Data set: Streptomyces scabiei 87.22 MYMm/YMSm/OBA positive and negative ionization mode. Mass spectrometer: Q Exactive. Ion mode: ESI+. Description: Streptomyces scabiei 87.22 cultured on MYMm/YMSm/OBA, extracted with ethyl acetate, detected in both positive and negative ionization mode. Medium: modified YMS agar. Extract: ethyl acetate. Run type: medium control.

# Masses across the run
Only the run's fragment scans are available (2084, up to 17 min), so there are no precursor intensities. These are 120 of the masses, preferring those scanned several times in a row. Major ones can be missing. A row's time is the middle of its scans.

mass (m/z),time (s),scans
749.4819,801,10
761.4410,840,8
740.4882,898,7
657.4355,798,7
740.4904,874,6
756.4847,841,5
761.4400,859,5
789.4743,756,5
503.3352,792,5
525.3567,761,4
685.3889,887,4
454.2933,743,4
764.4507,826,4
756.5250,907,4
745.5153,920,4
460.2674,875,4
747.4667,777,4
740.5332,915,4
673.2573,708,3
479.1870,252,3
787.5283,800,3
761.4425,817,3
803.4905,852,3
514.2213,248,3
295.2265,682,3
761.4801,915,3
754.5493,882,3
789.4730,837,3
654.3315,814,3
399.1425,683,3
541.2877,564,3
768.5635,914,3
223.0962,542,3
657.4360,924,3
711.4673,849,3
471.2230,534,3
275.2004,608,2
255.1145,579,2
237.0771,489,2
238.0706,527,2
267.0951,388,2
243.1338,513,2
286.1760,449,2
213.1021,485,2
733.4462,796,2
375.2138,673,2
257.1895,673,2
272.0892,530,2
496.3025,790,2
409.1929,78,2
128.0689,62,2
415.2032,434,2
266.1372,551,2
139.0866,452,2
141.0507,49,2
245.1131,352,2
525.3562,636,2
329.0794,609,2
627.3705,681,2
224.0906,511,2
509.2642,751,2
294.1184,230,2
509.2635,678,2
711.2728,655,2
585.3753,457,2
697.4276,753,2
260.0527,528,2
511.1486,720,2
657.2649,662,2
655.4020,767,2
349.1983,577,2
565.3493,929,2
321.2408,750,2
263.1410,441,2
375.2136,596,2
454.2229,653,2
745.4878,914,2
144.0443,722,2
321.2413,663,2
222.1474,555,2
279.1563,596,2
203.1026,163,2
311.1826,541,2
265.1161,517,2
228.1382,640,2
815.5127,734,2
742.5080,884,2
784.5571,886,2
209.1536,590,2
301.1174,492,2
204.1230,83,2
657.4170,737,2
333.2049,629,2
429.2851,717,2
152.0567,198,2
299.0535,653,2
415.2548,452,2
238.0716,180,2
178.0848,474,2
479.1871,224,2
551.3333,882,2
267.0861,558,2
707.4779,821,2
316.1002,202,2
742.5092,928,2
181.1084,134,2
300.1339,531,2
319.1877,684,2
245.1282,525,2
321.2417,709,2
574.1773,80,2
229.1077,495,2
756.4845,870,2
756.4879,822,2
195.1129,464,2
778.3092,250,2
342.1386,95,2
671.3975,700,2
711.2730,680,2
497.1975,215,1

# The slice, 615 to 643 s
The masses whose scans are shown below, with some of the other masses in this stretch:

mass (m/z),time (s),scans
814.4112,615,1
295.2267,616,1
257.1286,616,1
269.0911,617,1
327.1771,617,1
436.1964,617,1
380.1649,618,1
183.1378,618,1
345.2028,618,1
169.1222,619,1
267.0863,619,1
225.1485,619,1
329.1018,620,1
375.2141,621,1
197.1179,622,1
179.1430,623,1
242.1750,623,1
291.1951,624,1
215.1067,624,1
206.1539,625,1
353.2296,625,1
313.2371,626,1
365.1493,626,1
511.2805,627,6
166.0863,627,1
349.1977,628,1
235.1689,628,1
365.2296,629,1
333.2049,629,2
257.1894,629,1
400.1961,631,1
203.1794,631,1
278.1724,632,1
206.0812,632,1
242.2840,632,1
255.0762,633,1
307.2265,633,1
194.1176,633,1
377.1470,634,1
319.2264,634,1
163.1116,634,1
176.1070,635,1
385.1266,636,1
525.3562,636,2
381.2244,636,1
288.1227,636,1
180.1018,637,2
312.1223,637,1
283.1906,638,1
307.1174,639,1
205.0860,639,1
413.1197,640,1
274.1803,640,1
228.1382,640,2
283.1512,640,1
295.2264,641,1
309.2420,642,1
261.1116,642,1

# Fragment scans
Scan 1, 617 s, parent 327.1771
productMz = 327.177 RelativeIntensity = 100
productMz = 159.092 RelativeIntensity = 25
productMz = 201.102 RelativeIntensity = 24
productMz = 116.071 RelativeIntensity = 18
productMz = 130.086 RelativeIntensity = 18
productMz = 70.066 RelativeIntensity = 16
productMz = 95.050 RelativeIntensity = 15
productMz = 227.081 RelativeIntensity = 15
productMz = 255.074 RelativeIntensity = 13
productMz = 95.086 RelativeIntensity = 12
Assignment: Small ions: 130.086 C6H12NO2+, 116.071 C5H10NO2+, 95.086 C7H11+, 95.050 C6H7O+.

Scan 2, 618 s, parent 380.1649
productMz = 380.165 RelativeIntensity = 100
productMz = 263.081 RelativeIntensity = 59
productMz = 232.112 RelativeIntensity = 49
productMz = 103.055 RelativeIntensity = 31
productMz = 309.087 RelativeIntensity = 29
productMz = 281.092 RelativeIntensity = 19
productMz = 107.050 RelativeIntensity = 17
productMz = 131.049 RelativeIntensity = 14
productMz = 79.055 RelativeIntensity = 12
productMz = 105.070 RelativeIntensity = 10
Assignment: Composition C26H22NO2+; not identified further. This scan alone may not settle the call.
Candidates for C26H22NO2 [M]+, with the chance of each: O=C(O)C(Cc1ccccc1)[n+]1cc(-c2ccccc2)cc(-c2ccccc2)c1 (in silico) 6%; O=C(O)C(Cc1ccccc1)[n+]1c(-c2ccccc2)cccc1-c1ccccc1 (in silico) 4%; not listed 90%
Assigned peaks: 79.055: C6H7+; 103.055: C8H7+; 105.070: C8H9+; 107.050: C7H7O+; 131.049: C9H7O+; 232.112: C17H14N+; 380.165: precursor

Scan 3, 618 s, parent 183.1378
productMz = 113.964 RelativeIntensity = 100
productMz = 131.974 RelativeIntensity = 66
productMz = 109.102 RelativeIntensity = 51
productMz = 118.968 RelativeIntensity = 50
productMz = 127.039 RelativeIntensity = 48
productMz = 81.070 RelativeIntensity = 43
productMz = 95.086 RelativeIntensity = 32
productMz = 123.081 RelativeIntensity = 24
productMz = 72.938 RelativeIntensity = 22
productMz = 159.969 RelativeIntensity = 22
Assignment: Likely formula C11H18O2 ([M+H]+, ion C11H19O2+). Much of the strong signal is not assigned to this ion.

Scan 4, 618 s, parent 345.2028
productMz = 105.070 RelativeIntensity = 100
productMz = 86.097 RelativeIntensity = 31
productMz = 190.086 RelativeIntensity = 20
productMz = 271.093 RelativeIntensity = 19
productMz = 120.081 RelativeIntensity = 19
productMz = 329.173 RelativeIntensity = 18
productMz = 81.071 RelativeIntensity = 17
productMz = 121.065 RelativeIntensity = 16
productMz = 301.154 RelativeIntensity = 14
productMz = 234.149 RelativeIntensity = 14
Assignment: Small ions: 121.065 C8H9O+, 120.081 C8H10N+, 105.070 C8H9+, 86.097 C5H12N+, 81.071 C6H9+. Ranked ion formulas (unconfirmed): C17H33N2OS2+, score 0.23.

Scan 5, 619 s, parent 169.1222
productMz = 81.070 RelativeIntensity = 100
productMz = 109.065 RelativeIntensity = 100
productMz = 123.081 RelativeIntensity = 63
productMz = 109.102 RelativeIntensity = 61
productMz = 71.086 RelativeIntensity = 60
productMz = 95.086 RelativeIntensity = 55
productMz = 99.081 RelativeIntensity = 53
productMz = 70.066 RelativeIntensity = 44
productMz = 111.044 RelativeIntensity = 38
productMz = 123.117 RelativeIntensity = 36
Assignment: Mass differences fit CH2O2 to 123.117, C2H6O to 123.081, C2H4O2 to 109.102. Small ions: 123.117 C9H15+, 123.081 C8H11O+, 111.044 C6H7O2+, 109.102 C8H13+, 109.065 C7H9O+, 99.081 C6H11O+, 95.086 C7H11+, 81.070 C6H9+.

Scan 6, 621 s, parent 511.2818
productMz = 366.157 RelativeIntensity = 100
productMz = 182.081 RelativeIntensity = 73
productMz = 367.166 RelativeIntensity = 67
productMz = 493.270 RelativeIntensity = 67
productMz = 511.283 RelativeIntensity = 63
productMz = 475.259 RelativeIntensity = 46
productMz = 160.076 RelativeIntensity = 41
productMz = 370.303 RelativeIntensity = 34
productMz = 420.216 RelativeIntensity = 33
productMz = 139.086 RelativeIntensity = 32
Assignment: Likely formula C29H38N2O6 ([M+H]+, ion C29H39N2O6+).
Assigned peaks: 139.086: C7H11N2O+; 160.076: C10H10NO+; 182.081: C9H12NO3+; 366.157: C21H22N2O4+•; 367.166: C21H23N2O4+; 420.216: C26H30NO4+ loss of C3H9NO2; 475.259: C29H35N2O4+ loss of 2 H2O; 493.270: C29H37N2O5+ loss of H2O; 511.283: precursor

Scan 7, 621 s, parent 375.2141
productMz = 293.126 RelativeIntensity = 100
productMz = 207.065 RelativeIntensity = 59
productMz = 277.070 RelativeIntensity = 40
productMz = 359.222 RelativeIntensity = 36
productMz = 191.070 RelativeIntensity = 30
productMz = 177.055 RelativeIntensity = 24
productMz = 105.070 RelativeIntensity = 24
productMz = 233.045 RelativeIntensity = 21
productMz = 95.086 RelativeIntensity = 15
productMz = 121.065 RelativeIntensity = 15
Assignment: Small ions: 121.065 C8H9O+, 105.070 C8H9+, 95.086 C7H11+.

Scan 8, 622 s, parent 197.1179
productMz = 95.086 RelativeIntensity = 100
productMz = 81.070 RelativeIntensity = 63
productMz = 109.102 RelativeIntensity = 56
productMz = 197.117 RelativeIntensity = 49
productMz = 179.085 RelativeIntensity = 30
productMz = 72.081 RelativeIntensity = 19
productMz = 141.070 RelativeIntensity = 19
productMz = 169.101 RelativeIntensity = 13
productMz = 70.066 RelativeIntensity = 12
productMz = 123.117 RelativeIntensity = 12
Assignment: Mass differences fit C2H2O3 to 123.117. Small ions: 169.101 C13H13+, 141.070 C11H9+, 123.117 C9H15+, 109.102 C8H13+, 95.086 C7H11+, 81.070 C6H9+.

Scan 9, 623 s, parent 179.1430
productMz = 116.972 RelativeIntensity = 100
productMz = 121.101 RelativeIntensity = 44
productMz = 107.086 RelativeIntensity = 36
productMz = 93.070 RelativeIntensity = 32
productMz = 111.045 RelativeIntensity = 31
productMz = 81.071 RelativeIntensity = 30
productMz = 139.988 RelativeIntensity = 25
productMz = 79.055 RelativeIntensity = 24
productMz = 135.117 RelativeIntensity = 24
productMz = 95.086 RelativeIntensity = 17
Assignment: Composition C12H19O+; not identified further.
Assigned peaks: 79.055: C6H7+; 81.071: C6H9+ loss of C6H10O; 93.070: C7H9+ loss of C5H10O; 95.086: C7H11+ loss of C5H8O; 107.086: C8H11+ loss of C4H8O; 121.101: C9H13+ loss of C3H6O; 135.117: C10H15+ loss of C2H4O

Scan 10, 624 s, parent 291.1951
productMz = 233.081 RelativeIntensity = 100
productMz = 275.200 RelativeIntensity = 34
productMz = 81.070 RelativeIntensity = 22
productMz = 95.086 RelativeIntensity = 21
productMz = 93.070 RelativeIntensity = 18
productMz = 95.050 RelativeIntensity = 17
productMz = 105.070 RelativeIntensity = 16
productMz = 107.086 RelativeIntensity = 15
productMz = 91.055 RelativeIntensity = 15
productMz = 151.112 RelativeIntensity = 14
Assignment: Composition C18H27O3+; not identified further. This scan alone may not settle the call.
Candidates for C18H26O3 [M+H]+, with the chance of each: 12-[(1Z,3Z)-hexa-1,3-dienoxy]dodeca-6,9,11-trienoic acid, CCC=CC=COC=CC=CCC=CCCCCC(=O)O 7%; not listed 93%
Assigned peaks: 81.070: C6H9+; 91.055: C7H7+; 93.070: C7H9+; 95.050: C6H7O+; 95.086: C7H11+; 105.070: C8H9+; 107.086: C8H11+; 151.112: C10H15O+

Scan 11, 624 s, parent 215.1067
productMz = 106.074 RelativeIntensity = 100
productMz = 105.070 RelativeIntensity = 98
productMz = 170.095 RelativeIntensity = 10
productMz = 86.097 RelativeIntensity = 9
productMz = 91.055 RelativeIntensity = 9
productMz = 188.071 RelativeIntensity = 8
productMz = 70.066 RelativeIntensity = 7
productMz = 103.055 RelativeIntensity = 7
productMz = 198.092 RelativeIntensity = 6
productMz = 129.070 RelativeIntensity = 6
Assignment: Small ions: 129.070 C10H9+, 105.070 C8H9+, 103.055 C8H7+, 91.055 C7H7+, 86.097 C5H12N+.

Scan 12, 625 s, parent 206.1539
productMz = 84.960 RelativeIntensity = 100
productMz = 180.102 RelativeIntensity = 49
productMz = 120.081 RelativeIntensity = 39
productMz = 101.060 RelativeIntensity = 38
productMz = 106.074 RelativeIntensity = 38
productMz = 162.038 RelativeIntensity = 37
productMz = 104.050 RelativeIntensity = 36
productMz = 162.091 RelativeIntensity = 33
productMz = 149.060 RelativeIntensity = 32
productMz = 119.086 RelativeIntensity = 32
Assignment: Tentative composition C13H20NO+. Much of the strong signal is not assigned to this ion.

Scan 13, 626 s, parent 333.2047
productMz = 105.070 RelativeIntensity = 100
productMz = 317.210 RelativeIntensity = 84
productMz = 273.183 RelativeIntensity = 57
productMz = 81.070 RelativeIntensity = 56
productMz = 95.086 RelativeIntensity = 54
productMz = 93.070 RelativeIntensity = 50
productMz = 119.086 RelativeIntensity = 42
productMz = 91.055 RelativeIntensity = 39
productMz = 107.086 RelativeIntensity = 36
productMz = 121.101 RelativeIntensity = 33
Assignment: Tentative composition C20H29O4+. This scan alone may not settle the call.
Assigned peaks: 81.070: C6H9+; 91.055: C7H7+; 93.070: C7H9+; 95.086: C7H11+; 105.070: C8H9+; 107.086: C8H11+; 119.086: C9H11+; 121.101: C9H13+

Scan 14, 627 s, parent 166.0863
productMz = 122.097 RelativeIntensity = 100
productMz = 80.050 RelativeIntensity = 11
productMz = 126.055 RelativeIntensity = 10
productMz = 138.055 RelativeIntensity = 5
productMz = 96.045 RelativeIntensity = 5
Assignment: Composition C9H12NO2+; not identified further.
Assigned peaks: 80.050: C5H6N+ loss of C4H6O2; 96.045: C5H6NO+ loss of C4H6O; 122.097: C8H12N+ loss of CO2; 126.055: C6H8NO2+ loss of C3H4; 138.055: C7H8NO2+ loss of C2H4

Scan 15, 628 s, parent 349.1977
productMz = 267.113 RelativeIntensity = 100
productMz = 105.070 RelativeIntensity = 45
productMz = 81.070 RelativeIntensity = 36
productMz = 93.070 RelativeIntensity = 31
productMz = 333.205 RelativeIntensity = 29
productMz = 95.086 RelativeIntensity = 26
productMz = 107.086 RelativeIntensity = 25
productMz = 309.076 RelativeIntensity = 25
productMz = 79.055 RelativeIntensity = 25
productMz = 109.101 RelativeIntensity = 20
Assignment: Small ions: 109.101 C8H13+, 107.086 C8H11+, 105.070 C8H9+, 95.086 C7H11+, 93.070 C7H9+, 81.070 C6H9+.

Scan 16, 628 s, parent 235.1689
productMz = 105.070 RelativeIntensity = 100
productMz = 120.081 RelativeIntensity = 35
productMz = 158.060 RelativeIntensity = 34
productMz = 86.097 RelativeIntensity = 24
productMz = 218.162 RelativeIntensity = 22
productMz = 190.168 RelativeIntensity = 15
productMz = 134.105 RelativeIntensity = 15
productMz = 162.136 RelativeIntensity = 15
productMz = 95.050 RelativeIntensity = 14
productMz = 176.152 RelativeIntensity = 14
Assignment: Small ions: 105.070 C8H9+, 95.050 C6H7O+, 86.097 C5H12N+.

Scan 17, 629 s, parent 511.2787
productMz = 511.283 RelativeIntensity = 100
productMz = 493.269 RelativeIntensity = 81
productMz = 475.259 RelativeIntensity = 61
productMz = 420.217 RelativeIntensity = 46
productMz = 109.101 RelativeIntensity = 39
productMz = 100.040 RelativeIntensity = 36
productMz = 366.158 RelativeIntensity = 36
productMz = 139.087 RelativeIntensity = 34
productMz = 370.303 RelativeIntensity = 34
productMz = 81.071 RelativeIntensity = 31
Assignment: Likely formula C29H38N2O6 ([M+H]+, ion C29H39N2O6+).
Assigned peaks: 81.071: C6H9+; 100.040: C4H6NO2+; 109.101: C8H13+; 139.087: C7H11N2O+; 366.158: C21H22N2O4+•; 420.217: C26H30NO4+ loss of C3H9NO2; 475.259: C29H35N2O4+ loss of 2 H2O; 511.283: precursor

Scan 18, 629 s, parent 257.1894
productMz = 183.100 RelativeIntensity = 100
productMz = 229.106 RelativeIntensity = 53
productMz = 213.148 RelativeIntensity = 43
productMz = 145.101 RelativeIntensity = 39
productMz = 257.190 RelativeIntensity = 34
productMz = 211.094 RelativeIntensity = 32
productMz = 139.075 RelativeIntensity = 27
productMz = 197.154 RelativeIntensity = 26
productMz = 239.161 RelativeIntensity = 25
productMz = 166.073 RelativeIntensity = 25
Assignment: Small ions: 145.101 C11H13+.

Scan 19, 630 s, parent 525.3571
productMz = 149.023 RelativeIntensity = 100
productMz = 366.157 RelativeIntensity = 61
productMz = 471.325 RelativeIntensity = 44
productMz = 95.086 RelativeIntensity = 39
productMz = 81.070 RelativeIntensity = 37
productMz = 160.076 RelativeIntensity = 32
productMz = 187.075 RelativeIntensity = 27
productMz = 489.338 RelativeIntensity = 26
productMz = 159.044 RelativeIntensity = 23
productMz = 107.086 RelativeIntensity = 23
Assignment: Mass differences fit 2 H2O to 489.338. Small ions: 160.076 C10H10NO+, 107.086 C8H11+, 95.086 C7H11+, 81.070 C6H9+.

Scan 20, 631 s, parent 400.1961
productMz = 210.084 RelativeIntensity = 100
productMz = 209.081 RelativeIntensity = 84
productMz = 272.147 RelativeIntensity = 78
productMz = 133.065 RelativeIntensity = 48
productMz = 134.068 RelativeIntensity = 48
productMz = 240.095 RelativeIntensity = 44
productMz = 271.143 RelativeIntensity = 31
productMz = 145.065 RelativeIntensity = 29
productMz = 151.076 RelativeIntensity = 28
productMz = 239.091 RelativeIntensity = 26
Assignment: Small ions: 151.076 C9H11O2+.

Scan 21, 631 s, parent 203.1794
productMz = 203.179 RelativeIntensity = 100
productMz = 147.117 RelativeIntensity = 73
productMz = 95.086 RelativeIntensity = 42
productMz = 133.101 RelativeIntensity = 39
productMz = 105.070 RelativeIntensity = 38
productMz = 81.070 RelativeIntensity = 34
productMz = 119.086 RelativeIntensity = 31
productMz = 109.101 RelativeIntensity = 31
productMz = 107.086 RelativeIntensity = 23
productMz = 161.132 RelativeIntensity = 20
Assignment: Composition C15H23+; not identified further.
Assigned peaks: 81.070: C6H9+; 95.086: C7H11+; 105.070: C8H9+ loss of C7H14; 107.086: C8H11+ loss of C7H12; 109.101: C8H13+ loss of C7H10; 119.086: C9H11+ loss of C6H12; 133.101: C10H13+ loss of C5H10; 147.117: C11H15+ loss of C4H8; 161.132: C12H17+ loss of C3H6; 203.179: precursor

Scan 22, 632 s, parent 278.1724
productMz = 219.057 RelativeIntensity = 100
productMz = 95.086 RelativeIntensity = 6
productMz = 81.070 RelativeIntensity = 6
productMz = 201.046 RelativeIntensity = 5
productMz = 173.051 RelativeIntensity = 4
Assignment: Small ions: 95.086 C7H11+, 81.070 C6H9+.

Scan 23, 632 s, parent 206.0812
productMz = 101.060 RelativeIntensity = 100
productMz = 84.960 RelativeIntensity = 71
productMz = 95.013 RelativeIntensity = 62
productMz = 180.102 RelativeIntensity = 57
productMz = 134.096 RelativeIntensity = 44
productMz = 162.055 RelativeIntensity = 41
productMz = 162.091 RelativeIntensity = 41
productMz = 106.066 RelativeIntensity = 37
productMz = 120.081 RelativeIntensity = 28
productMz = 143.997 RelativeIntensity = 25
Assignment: Tentative composition C11H12NO3+.
Assigned peaks: 95.013: C5H3O2+; 101.060: C5H9O2+; 106.066: C7H8N+; 120.081: C8H10N+ loss of C3H2O3; 134.096: C9H12N+ loss of C2O3; 162.055: C9H8NO2+ loss of C2H4O; 162.091: C10H12NO+ loss of CO2

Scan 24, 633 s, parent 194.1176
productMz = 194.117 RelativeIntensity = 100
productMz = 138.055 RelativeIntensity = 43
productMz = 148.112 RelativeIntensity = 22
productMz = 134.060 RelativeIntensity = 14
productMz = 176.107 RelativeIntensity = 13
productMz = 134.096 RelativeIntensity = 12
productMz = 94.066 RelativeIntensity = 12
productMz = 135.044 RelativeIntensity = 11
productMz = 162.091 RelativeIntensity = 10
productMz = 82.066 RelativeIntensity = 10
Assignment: Likely formula C11H15NO2 ([M+H]+, ion C11H16NO2+).
Assigned peaks: 82.066: C5H8N+; 94.066: C6H8N+; 134.060: C8H8NO+ loss of C3H8O; 134.096: C9H12N+ loss of C2H4O2; 135.044: C8H7O2+ loss of C3H9N; 138.055: C7H8NO2+ loss of C4H8; 148.112: C10H14N+ loss of CH2O2; 162.091: C10H12NO+ loss of CH4O; 176.107: C11H14NO+ loss of H2O; 194.117: precursor

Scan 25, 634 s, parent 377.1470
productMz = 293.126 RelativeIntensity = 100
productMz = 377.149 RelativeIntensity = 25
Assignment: Tentative composition C20H22N2NaO4+.
Assigned peaks: 293.126: C16H18N2NaO2+ loss of C4H4O2; 377.149: precursor

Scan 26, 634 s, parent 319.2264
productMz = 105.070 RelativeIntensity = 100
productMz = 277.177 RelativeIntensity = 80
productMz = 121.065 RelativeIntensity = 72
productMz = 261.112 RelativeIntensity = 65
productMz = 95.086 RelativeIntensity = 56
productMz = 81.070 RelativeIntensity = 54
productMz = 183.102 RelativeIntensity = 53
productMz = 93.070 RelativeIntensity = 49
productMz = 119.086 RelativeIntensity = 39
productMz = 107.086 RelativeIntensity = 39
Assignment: Small ions: 121.065 C8H9O+, 119.086 C9H11+, 107.086 C8H11+, 105.070 C8H9+, 95.086 C7H11+, 93.070 C7H9+, 81.070 C6H9+.

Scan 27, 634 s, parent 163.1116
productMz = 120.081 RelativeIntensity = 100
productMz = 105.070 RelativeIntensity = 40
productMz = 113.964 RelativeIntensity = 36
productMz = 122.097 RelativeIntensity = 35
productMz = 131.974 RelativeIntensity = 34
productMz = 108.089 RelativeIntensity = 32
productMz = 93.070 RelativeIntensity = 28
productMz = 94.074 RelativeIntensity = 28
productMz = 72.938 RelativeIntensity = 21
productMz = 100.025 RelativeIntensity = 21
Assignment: Small ions: 122.097 C8H12N+, 120.081 C8H10N+, 105.070 C8H9+, 93.070 C7H9+.

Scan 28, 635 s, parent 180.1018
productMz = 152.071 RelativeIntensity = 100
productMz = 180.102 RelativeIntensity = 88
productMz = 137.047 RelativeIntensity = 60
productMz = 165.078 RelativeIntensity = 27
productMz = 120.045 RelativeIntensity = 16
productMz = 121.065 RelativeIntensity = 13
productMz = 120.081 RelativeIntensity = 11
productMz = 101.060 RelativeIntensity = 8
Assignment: Composition C10H14NO2+; not identified further. Class: Benzene and substituted derivatives.
Assigned peaks: 101.060: C5H9O2+ loss of C5H5N; 120.045: C7H6NO+ loss of C3H8O; 120.081: C8H10N+ loss of C2H4O2; 121.065: C8H9O+ loss of C2H5NO; 137.047: C7H7NO2+•; 152.071: C8H10NO2+ loss of C2H4; 165.078: C9H11NO2+•; 180.102: precursor

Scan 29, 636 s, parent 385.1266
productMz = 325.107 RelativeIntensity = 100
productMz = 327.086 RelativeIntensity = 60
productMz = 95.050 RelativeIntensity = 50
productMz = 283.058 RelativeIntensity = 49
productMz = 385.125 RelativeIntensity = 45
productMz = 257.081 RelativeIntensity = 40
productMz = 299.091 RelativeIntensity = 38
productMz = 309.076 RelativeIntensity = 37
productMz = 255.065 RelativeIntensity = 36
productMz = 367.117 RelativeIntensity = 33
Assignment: Likely metal adduct ion.

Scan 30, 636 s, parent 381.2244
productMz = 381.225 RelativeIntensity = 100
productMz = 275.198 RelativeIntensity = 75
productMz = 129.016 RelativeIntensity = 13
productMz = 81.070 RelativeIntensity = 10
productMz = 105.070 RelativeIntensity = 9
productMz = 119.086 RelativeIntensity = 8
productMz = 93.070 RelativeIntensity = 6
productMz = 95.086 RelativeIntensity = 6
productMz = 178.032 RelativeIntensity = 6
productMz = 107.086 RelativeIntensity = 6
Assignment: Likely formula C19H34O6 ([M+Na]+, ion C19H34NaO6+).
Assigned peaks: 81.070: C6H9+; 93.070: C7H9+; 95.086: C7H11+; 105.070: C8H9+; 107.086: C8H11+; 119.086: C9H11+; 129.016: C3H6NaO4+; 275.198: C16H28NaO2+; 381.225: precursor

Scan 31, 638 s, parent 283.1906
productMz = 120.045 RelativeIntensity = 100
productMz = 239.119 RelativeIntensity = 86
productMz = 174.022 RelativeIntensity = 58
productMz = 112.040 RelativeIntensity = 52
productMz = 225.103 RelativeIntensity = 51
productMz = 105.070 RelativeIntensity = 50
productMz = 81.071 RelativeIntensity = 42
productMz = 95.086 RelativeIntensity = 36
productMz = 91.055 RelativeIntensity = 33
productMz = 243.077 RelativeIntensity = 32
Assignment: Small ions: 105.070 C8H9+, 95.086 C7H11+, 91.055 C7H7+.

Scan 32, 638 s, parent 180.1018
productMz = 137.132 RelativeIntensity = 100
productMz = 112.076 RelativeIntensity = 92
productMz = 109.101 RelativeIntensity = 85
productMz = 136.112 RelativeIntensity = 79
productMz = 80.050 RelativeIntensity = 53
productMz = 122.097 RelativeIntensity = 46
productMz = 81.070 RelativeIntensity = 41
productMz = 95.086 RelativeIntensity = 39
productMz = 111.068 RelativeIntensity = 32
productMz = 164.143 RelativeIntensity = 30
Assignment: Likely formula C10H13NO2 ([M+H]+, ion C10H14NO2+).
Assigned peaks: 80.050: C5H6N+; 81.070: C6H9+ loss of C4H5NO2; 95.086: C7H11+ loss of C3H3NO2; 109.101: C8H13+ loss of C2HNO2; 112.076: C6H10NO+ loss of C4H4O; 122.097: C8H12N+ loss of C2H2O2; 136.112: C9H14N+ loss of CO2

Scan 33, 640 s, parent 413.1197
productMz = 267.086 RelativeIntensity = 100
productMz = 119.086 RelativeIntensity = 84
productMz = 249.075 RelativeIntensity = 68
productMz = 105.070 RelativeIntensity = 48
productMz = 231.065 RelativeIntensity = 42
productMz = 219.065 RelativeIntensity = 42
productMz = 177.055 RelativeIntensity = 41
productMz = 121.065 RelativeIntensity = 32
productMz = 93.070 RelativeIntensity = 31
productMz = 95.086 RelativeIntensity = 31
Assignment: Small ions: 121.065 C8H9O+, 119.086 C9H11+, 105.070 C8H9+, 95.086 C7H11+, 93.070 C7H9+. Ranked ion formulas (unconfirmed): C17H21N2O10+, score 0.19.

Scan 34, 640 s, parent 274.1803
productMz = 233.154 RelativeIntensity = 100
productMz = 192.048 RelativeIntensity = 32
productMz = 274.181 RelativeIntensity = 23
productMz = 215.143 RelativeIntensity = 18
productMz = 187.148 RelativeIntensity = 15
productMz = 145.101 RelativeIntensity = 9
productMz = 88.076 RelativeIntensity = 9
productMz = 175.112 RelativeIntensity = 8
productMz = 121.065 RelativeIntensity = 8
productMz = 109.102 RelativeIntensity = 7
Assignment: Tentative composition C17H24NO2+.
Assigned peaks: 88.076: C4H10NO+; 109.102: C8H13+; 121.065: C8H9O+; 145.101: C11H13+; 175.112: C12H15O+ loss of C5H9NO; 187.148: C14H19+ loss of C3H5NO2; 215.143: C15H19O+ loss of C2H5NO; 233.154: C15H21O2+ loss of C2H3N; 274.181: precursor

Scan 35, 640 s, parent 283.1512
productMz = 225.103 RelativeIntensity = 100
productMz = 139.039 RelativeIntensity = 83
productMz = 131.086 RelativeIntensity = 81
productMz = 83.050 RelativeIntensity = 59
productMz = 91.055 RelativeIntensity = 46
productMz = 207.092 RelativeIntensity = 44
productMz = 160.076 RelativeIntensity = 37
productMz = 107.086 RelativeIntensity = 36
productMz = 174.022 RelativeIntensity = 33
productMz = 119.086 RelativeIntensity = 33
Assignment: Small ions: 160.076 C10H10NO+, 131.086 C10H11+, 119.086 C9H11+, 107.086 C8H11+, 91.055 C7H7+, 83.050 C5H7O+.

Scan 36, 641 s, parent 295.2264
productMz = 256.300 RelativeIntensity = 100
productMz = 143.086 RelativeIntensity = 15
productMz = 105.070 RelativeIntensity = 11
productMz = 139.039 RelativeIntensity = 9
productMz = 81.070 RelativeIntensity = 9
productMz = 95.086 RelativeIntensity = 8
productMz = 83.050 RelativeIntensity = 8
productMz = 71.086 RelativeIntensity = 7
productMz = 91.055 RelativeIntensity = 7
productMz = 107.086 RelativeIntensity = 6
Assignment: Likely formula C18H30O3 ([M+H]+, ion C18H31O3+). Much of the strong signal is not assigned to this ion.

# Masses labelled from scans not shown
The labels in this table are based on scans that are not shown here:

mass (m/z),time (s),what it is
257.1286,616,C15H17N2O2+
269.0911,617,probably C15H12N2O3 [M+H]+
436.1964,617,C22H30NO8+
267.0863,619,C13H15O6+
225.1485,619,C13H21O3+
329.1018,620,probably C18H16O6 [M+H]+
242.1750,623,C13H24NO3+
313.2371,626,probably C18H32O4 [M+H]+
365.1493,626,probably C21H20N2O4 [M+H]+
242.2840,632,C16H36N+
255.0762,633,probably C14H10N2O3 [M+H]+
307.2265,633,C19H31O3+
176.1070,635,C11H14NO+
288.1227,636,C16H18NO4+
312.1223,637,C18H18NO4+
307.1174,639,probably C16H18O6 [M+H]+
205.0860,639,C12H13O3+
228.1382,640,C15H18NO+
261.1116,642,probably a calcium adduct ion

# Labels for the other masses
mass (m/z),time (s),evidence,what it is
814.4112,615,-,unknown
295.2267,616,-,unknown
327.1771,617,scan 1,unknown
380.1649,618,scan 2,probably C26H22NO2+
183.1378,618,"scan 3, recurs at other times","probably C11H18O2 [M+H]+ (the spectrum may be mixed) (perhaps background, or a peak's tail)"
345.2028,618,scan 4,unknown
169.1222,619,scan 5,unknown
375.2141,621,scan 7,unknown
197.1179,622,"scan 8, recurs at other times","unknown (perhaps background, or a peak's tail)"
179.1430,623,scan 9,C12H19O+
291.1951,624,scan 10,probably C18H27O3+
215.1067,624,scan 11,unknown
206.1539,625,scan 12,tentatively C13H20NO+ (the spectrum may be mixed)
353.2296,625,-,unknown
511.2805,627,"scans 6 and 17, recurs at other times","probably C29H38N2O6 [M+H]+ (perhaps background, or a peak's tail)"
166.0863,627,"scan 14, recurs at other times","C9H12NO2+ (perhaps background, or a peak's tail)"
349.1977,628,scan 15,unknown
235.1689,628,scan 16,unknown
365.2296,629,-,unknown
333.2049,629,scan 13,tentatively C20H29O4+
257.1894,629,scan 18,unknown
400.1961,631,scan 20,unknown
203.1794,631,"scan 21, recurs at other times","C15H23+ (perhaps background, or a peak's tail)"
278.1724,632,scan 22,unknown
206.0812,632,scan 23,tentatively C11H12NO3+
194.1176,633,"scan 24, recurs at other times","probably C11H15NO2 [M+H]+ (perhaps background, or a peak's tail)"
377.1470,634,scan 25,tentatively C20H22N2NaO4+
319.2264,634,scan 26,unknown
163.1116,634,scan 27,unknown
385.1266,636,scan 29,probably a metal adduct ion
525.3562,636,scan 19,unknown
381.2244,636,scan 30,probably C19H34O6 [M+Na]+
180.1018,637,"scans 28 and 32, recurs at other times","probably C10H13NO2 [M+H]+ (perhaps background, or a peak's tail)"
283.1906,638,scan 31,unknown
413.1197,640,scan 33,unknown
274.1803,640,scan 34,tentatively C17H24NO2+
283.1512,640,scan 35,unknown
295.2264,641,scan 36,probably C18H30O3 [M+H]+ (the spectrum may be mixed)
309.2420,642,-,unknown